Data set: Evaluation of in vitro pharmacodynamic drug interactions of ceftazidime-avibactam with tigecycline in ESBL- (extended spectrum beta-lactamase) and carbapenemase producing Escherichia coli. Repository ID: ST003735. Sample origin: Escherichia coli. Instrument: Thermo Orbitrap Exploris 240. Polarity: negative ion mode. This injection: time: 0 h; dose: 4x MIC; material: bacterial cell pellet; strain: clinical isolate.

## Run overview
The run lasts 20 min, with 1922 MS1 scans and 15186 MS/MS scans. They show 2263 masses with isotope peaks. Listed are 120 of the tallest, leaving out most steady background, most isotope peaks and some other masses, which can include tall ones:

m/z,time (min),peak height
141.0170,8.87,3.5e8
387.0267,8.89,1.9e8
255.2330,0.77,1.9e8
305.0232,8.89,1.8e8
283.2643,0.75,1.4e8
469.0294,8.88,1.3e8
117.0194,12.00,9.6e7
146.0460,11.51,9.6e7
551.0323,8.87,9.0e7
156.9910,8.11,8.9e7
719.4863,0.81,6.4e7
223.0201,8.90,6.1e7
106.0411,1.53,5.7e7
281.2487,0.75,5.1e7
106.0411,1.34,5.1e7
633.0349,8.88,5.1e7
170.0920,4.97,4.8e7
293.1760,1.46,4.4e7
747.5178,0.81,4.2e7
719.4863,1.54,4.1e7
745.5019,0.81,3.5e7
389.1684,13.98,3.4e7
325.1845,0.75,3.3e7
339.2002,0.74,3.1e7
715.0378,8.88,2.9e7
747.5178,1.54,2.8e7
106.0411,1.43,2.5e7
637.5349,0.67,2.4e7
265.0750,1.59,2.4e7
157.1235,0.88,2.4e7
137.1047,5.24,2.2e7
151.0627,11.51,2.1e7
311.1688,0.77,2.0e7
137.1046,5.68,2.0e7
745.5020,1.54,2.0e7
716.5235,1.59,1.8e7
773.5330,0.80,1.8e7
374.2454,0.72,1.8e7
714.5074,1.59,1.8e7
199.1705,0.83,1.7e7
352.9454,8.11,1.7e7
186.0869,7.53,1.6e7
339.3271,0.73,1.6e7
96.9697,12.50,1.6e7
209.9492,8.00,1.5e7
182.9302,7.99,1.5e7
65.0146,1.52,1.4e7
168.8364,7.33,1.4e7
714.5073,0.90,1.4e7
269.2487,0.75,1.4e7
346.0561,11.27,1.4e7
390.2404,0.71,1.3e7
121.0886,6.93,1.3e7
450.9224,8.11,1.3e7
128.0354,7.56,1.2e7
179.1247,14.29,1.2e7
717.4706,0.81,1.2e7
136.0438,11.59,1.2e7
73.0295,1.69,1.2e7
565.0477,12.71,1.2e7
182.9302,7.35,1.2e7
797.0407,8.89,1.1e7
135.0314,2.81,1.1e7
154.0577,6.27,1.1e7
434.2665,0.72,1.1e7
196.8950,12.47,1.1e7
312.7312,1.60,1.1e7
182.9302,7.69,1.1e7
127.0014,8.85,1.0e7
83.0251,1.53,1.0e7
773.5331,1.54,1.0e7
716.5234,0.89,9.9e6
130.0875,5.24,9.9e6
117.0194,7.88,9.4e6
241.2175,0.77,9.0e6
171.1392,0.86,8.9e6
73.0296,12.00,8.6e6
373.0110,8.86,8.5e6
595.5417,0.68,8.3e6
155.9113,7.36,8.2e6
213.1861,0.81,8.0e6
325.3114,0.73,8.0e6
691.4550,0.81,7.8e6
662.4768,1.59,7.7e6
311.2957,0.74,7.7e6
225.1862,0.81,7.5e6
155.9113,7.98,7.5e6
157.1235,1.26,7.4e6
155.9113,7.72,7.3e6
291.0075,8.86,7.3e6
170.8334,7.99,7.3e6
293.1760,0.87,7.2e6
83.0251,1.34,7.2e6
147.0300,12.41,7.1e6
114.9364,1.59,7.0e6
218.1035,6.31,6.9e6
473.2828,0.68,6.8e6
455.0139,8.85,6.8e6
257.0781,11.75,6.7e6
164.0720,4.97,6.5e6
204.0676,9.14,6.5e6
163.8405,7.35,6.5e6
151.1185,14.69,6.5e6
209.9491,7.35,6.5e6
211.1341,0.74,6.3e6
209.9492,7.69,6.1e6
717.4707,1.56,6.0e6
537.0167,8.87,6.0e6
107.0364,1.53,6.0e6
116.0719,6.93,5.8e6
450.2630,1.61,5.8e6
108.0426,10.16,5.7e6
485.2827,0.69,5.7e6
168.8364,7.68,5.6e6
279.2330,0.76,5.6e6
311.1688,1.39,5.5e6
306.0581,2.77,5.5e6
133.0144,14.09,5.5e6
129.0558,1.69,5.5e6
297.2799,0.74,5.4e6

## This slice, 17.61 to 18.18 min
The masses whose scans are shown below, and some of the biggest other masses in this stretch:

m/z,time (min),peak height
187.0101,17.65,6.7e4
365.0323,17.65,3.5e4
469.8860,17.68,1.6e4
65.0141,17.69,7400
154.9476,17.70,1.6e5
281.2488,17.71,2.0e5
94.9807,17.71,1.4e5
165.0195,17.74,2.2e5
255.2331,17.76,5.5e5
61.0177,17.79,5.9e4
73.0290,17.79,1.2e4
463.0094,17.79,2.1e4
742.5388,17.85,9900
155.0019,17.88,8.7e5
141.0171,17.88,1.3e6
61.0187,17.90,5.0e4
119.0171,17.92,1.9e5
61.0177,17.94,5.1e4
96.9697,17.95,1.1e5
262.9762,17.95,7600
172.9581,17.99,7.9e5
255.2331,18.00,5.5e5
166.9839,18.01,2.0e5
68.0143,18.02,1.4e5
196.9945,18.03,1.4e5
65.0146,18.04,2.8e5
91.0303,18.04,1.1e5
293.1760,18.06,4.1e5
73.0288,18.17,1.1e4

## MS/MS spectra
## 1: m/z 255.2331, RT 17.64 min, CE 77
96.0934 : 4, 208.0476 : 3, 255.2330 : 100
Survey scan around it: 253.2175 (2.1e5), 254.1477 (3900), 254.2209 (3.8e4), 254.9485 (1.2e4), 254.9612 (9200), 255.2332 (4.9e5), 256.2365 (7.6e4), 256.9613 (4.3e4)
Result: Tentative composition C16H31O2-. A better scan would help confirm this.

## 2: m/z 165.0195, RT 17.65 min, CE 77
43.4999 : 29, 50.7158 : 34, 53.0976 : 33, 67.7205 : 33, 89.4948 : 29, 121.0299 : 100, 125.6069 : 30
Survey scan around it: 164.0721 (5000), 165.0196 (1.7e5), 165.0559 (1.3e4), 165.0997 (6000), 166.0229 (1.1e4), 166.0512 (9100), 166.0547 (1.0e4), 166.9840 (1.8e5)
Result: Ion formula C8H5O4-; adduct and structure open. A better scan would help confirm this. Much of the strong signal is not assigned to this ion.

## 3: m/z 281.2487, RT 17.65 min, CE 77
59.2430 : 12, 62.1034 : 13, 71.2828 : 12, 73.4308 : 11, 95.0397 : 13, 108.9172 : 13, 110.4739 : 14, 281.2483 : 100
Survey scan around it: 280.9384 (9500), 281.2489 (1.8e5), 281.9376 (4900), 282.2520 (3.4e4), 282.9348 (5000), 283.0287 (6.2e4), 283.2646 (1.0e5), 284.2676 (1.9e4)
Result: Ion formula C18H33O2-; adduct and structure open. A better scan would help confirm this.

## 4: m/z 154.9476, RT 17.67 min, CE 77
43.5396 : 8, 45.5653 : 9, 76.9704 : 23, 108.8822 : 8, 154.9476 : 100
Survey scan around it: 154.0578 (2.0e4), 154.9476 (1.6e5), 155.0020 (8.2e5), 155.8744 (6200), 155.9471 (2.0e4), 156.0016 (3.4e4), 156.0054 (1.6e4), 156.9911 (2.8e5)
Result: Tentative composition C2H3O4S2-. A better scan would help confirm this. The spectrum may be mixed.

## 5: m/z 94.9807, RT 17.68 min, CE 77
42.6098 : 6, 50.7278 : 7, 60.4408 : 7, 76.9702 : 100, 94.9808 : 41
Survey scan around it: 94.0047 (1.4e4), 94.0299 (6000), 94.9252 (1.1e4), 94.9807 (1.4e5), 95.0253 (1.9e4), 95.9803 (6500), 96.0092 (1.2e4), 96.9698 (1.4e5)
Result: Likely formula CH4O3S ([M-H]-, ion CH3O3S-). A better scan would help confirm this.
Possible structures for CH4O3S [M-H]- (probability):
0.29 Methanesulfonic acid, CS(=O)(=O)O
0.05 C=S(=O)(O)O
0.66 other
Peaks:
m/z 76.9702 CHO2S- loss of H2O
m/z 94.9808 CH3O3S- (precursor)

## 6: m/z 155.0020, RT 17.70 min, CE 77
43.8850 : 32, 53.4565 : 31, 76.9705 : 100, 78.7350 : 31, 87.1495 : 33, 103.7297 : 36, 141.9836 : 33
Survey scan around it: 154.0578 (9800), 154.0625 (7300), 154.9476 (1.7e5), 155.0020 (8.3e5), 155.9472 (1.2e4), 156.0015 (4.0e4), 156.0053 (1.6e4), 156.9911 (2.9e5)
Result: Tentative composition C3H7O5S-. A better scan would help confirm this.

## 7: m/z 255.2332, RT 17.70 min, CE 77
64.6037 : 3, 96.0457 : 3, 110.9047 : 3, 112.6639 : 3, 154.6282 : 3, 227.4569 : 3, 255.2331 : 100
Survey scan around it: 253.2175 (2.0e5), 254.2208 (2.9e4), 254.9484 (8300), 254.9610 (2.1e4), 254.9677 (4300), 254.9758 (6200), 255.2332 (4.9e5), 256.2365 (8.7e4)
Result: Ion formula C16H31O2-; adduct and structure open. A better scan would help confirm this.

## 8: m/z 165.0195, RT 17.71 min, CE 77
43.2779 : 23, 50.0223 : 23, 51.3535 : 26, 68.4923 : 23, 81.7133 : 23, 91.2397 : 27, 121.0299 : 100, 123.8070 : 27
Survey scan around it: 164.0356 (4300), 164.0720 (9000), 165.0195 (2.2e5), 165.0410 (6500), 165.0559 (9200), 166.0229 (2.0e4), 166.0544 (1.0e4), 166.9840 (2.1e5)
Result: Ion formula C8H5O4-; adduct and structure open. A better scan would help confirm this. Much of the strong signal is not assigned to this ion.

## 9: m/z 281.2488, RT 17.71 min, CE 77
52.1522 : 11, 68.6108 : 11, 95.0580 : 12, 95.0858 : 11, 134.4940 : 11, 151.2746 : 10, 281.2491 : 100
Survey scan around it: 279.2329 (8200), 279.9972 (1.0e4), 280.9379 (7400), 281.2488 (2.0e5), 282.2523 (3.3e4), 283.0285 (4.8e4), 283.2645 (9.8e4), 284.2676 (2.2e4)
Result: Ion formula C18H33O2-; adduct and structure open. A better scan would help confirm this.

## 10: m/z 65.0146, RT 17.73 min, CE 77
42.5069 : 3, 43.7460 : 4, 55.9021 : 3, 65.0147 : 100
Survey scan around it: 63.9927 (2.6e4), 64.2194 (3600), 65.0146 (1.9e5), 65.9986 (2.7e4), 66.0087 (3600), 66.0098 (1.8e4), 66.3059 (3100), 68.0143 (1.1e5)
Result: Ion formula C3HN2-; adduct and structure open. A better scan would help confirm this.

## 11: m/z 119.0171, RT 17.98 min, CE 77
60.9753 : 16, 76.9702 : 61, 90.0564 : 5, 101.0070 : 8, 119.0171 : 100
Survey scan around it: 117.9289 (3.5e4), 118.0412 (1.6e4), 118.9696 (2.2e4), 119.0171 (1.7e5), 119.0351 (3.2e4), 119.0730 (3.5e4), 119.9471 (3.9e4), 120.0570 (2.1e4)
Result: Tentative composition C4H7O2S-. Likely class: Sulfonyls.
Peaks:
m/z 60.9753 CHOS- loss of C3H6O
m/z 76.9702 CHO2S- loss of C3H6
m/z 101.0070 C4H5OS- loss of H2O
m/z 119.0171 C4H7O2S- (precursor)

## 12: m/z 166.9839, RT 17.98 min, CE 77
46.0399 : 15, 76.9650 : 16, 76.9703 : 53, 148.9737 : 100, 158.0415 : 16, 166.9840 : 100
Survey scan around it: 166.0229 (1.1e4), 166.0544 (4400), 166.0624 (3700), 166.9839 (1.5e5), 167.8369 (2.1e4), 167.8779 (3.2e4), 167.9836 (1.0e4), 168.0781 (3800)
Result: Reads as inorganic or metal-containing ion.

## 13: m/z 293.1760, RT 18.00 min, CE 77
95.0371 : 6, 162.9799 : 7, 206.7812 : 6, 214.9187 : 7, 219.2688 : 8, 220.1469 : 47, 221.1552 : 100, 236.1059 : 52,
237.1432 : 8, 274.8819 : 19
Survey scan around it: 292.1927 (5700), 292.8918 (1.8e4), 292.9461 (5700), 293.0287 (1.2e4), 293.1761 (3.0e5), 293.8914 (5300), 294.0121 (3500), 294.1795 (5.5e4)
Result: Formula candidates: C17H25O4- 0.86. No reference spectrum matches.

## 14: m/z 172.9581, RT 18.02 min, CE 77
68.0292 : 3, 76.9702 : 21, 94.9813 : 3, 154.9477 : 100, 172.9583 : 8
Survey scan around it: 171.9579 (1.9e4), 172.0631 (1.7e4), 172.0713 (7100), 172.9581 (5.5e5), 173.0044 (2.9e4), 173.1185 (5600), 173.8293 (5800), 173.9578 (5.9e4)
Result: Reads as inorganic or metal-containing ion.

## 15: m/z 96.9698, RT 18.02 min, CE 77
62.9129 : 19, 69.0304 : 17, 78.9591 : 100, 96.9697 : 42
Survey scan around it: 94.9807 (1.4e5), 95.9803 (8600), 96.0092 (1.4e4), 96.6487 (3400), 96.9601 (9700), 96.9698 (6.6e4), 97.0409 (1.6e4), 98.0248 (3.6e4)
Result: Tentative composition CH2ClO3-.
Possible structures for CH3ClO3 [M-H]- (probability):
0.37 chloromethanetriol, OC(O)(O)Cl
0.63 other
Peaks:
m/z 78.9591 CClO2- loss of H2O
m/z 96.9697 CH2ClO3- (precursor)

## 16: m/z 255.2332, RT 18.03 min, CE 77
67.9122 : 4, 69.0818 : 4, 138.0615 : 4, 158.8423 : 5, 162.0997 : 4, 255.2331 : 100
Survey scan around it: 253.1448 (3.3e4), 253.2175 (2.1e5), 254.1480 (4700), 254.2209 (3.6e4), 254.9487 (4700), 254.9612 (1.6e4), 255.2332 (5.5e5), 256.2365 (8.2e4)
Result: Ion formula C16H31O2-; adduct and structure open.

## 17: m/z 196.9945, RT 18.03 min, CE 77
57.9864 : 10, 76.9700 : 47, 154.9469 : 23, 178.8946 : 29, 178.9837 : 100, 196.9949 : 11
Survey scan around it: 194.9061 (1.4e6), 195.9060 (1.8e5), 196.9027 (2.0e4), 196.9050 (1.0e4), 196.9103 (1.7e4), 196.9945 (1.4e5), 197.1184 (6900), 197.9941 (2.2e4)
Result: Reads as inorganic or metal-containing ion.

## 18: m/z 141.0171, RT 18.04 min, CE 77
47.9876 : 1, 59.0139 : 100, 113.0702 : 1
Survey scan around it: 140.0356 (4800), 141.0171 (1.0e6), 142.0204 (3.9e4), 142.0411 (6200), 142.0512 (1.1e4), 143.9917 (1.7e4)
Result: Tentative composition C4H6NaO4-. Another ion of the same compound would help confirm this.
Peaks:
m/z 59.0139 C2H3O2- loss of C2H3NaO2

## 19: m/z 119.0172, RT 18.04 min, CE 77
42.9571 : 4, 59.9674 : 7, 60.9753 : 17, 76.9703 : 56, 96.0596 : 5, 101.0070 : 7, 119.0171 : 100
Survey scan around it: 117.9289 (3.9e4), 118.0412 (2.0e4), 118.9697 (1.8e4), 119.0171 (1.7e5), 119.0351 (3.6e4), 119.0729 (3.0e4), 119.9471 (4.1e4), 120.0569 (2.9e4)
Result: Tentative composition C4H7O2S-. Likely class: Sulfonyls.
Peaks:
m/z 60.9753 CHOS- loss of C3H6O
m/z 76.9703 CHO2S- loss of C3H6
m/z 101.0070 C4H5OS- loss of H2O
m/z 119.0171 C4H7O2S- (precursor)

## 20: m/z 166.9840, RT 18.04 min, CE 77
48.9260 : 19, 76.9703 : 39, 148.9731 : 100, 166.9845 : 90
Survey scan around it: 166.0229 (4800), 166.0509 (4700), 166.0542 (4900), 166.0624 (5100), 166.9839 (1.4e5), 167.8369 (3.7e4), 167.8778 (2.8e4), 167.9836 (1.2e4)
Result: Tentative composition C4H7O3S2-. A better scan would help confirm this.
Peaks:
m/z 76.9703 CHO2S- loss of C3H6OS
m/z 148.9731 C4H5O2S2- loss of H2O
m/z 166.9845 C4H7O3S2- (precursor)

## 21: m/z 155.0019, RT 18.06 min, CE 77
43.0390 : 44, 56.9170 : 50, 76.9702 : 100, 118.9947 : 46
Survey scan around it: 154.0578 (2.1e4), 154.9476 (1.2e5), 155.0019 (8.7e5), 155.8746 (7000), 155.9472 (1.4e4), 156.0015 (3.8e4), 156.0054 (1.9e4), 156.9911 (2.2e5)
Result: Tentative composition C3H7O5S-.

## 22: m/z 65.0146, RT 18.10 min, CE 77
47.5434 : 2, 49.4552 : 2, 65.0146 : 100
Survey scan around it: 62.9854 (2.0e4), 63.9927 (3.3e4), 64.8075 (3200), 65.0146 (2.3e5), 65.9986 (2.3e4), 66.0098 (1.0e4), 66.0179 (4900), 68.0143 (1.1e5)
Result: Tentative composition C3HN2-. A better scan would help confirm this.

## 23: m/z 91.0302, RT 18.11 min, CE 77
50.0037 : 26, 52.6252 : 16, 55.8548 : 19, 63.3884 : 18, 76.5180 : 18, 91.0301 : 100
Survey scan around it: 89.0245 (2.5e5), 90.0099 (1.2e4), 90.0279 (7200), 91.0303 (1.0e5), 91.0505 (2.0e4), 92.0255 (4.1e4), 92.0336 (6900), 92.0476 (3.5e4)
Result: Ion formula C5H3N2-; adduct and structure open. A better scan would help confirm this.

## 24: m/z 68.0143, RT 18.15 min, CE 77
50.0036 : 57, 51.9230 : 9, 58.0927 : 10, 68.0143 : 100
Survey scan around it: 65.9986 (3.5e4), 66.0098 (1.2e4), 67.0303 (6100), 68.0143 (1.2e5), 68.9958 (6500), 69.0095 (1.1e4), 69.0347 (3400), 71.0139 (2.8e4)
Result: Likely formula C3H3NO ([M-H]-, ion C3H2NO-).
Peaks:
m/z 50.0036 C3N- loss of H2O
m/z 68.0143 C3H2NO- (precursor)

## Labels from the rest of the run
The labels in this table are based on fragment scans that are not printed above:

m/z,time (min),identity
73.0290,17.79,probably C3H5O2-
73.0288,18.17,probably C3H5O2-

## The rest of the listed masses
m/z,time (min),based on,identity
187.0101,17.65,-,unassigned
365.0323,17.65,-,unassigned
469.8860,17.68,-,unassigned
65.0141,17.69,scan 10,probably C3HN2-
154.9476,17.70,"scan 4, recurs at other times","tentatively C2H3O4S2- (the spectrum may be mixed) (perhaps background, or a peak's tail)"
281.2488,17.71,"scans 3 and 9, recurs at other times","probably C18H33O2- (perhaps background, or a peak's tail)"
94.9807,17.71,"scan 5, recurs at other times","probably CH4O3S [M-H]- (perhaps background, or a peak's tail)"
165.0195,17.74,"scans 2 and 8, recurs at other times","probably C8H5O4- (the spectrum may be mixed) (perhaps background, or a peak's tail)"
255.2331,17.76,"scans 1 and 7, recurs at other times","tentatively C16H31O2- (perhaps background, or a peak's tail)"
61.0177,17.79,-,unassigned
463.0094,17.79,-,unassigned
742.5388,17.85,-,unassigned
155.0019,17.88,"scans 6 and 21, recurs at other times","tentatively C3H7O5S- (perhaps background, or a peak's tail)"
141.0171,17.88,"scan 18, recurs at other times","tentatively C4H6NaO4- (perhaps background, or a peak's tail)"
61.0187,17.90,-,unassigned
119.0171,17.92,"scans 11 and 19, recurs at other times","tentatively C4H7O2S- (perhaps background, or a peak's tail)"
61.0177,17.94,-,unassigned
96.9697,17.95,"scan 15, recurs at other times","tentatively CH2ClO3- (perhaps background, or a peak's tail)"
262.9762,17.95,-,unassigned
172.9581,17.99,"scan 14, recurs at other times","probably an inorganic or metal-containing ion (perhaps background, or a peak's tail)"
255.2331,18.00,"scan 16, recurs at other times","probably C16H31O2- (perhaps background, or a peak's tail)"
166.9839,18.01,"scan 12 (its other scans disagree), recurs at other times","probably an inorganic or metal-containing ion (perhaps background, or a peak's tail)"
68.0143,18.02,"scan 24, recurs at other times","probably C3H3NO [M-H]- (perhaps background, or a peak's tail)"
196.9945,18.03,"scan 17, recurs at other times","probably an inorganic or metal-containing ion (perhaps background, or a peak's tail)"
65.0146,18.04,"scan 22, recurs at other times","tentatively C3HN2- (perhaps background, or a peak's tail)"
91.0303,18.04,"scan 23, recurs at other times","probably C5H3N2- (perhaps background, or a peak's tail)"
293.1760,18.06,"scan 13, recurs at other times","unassigned (perhaps background, or a peak's tail)"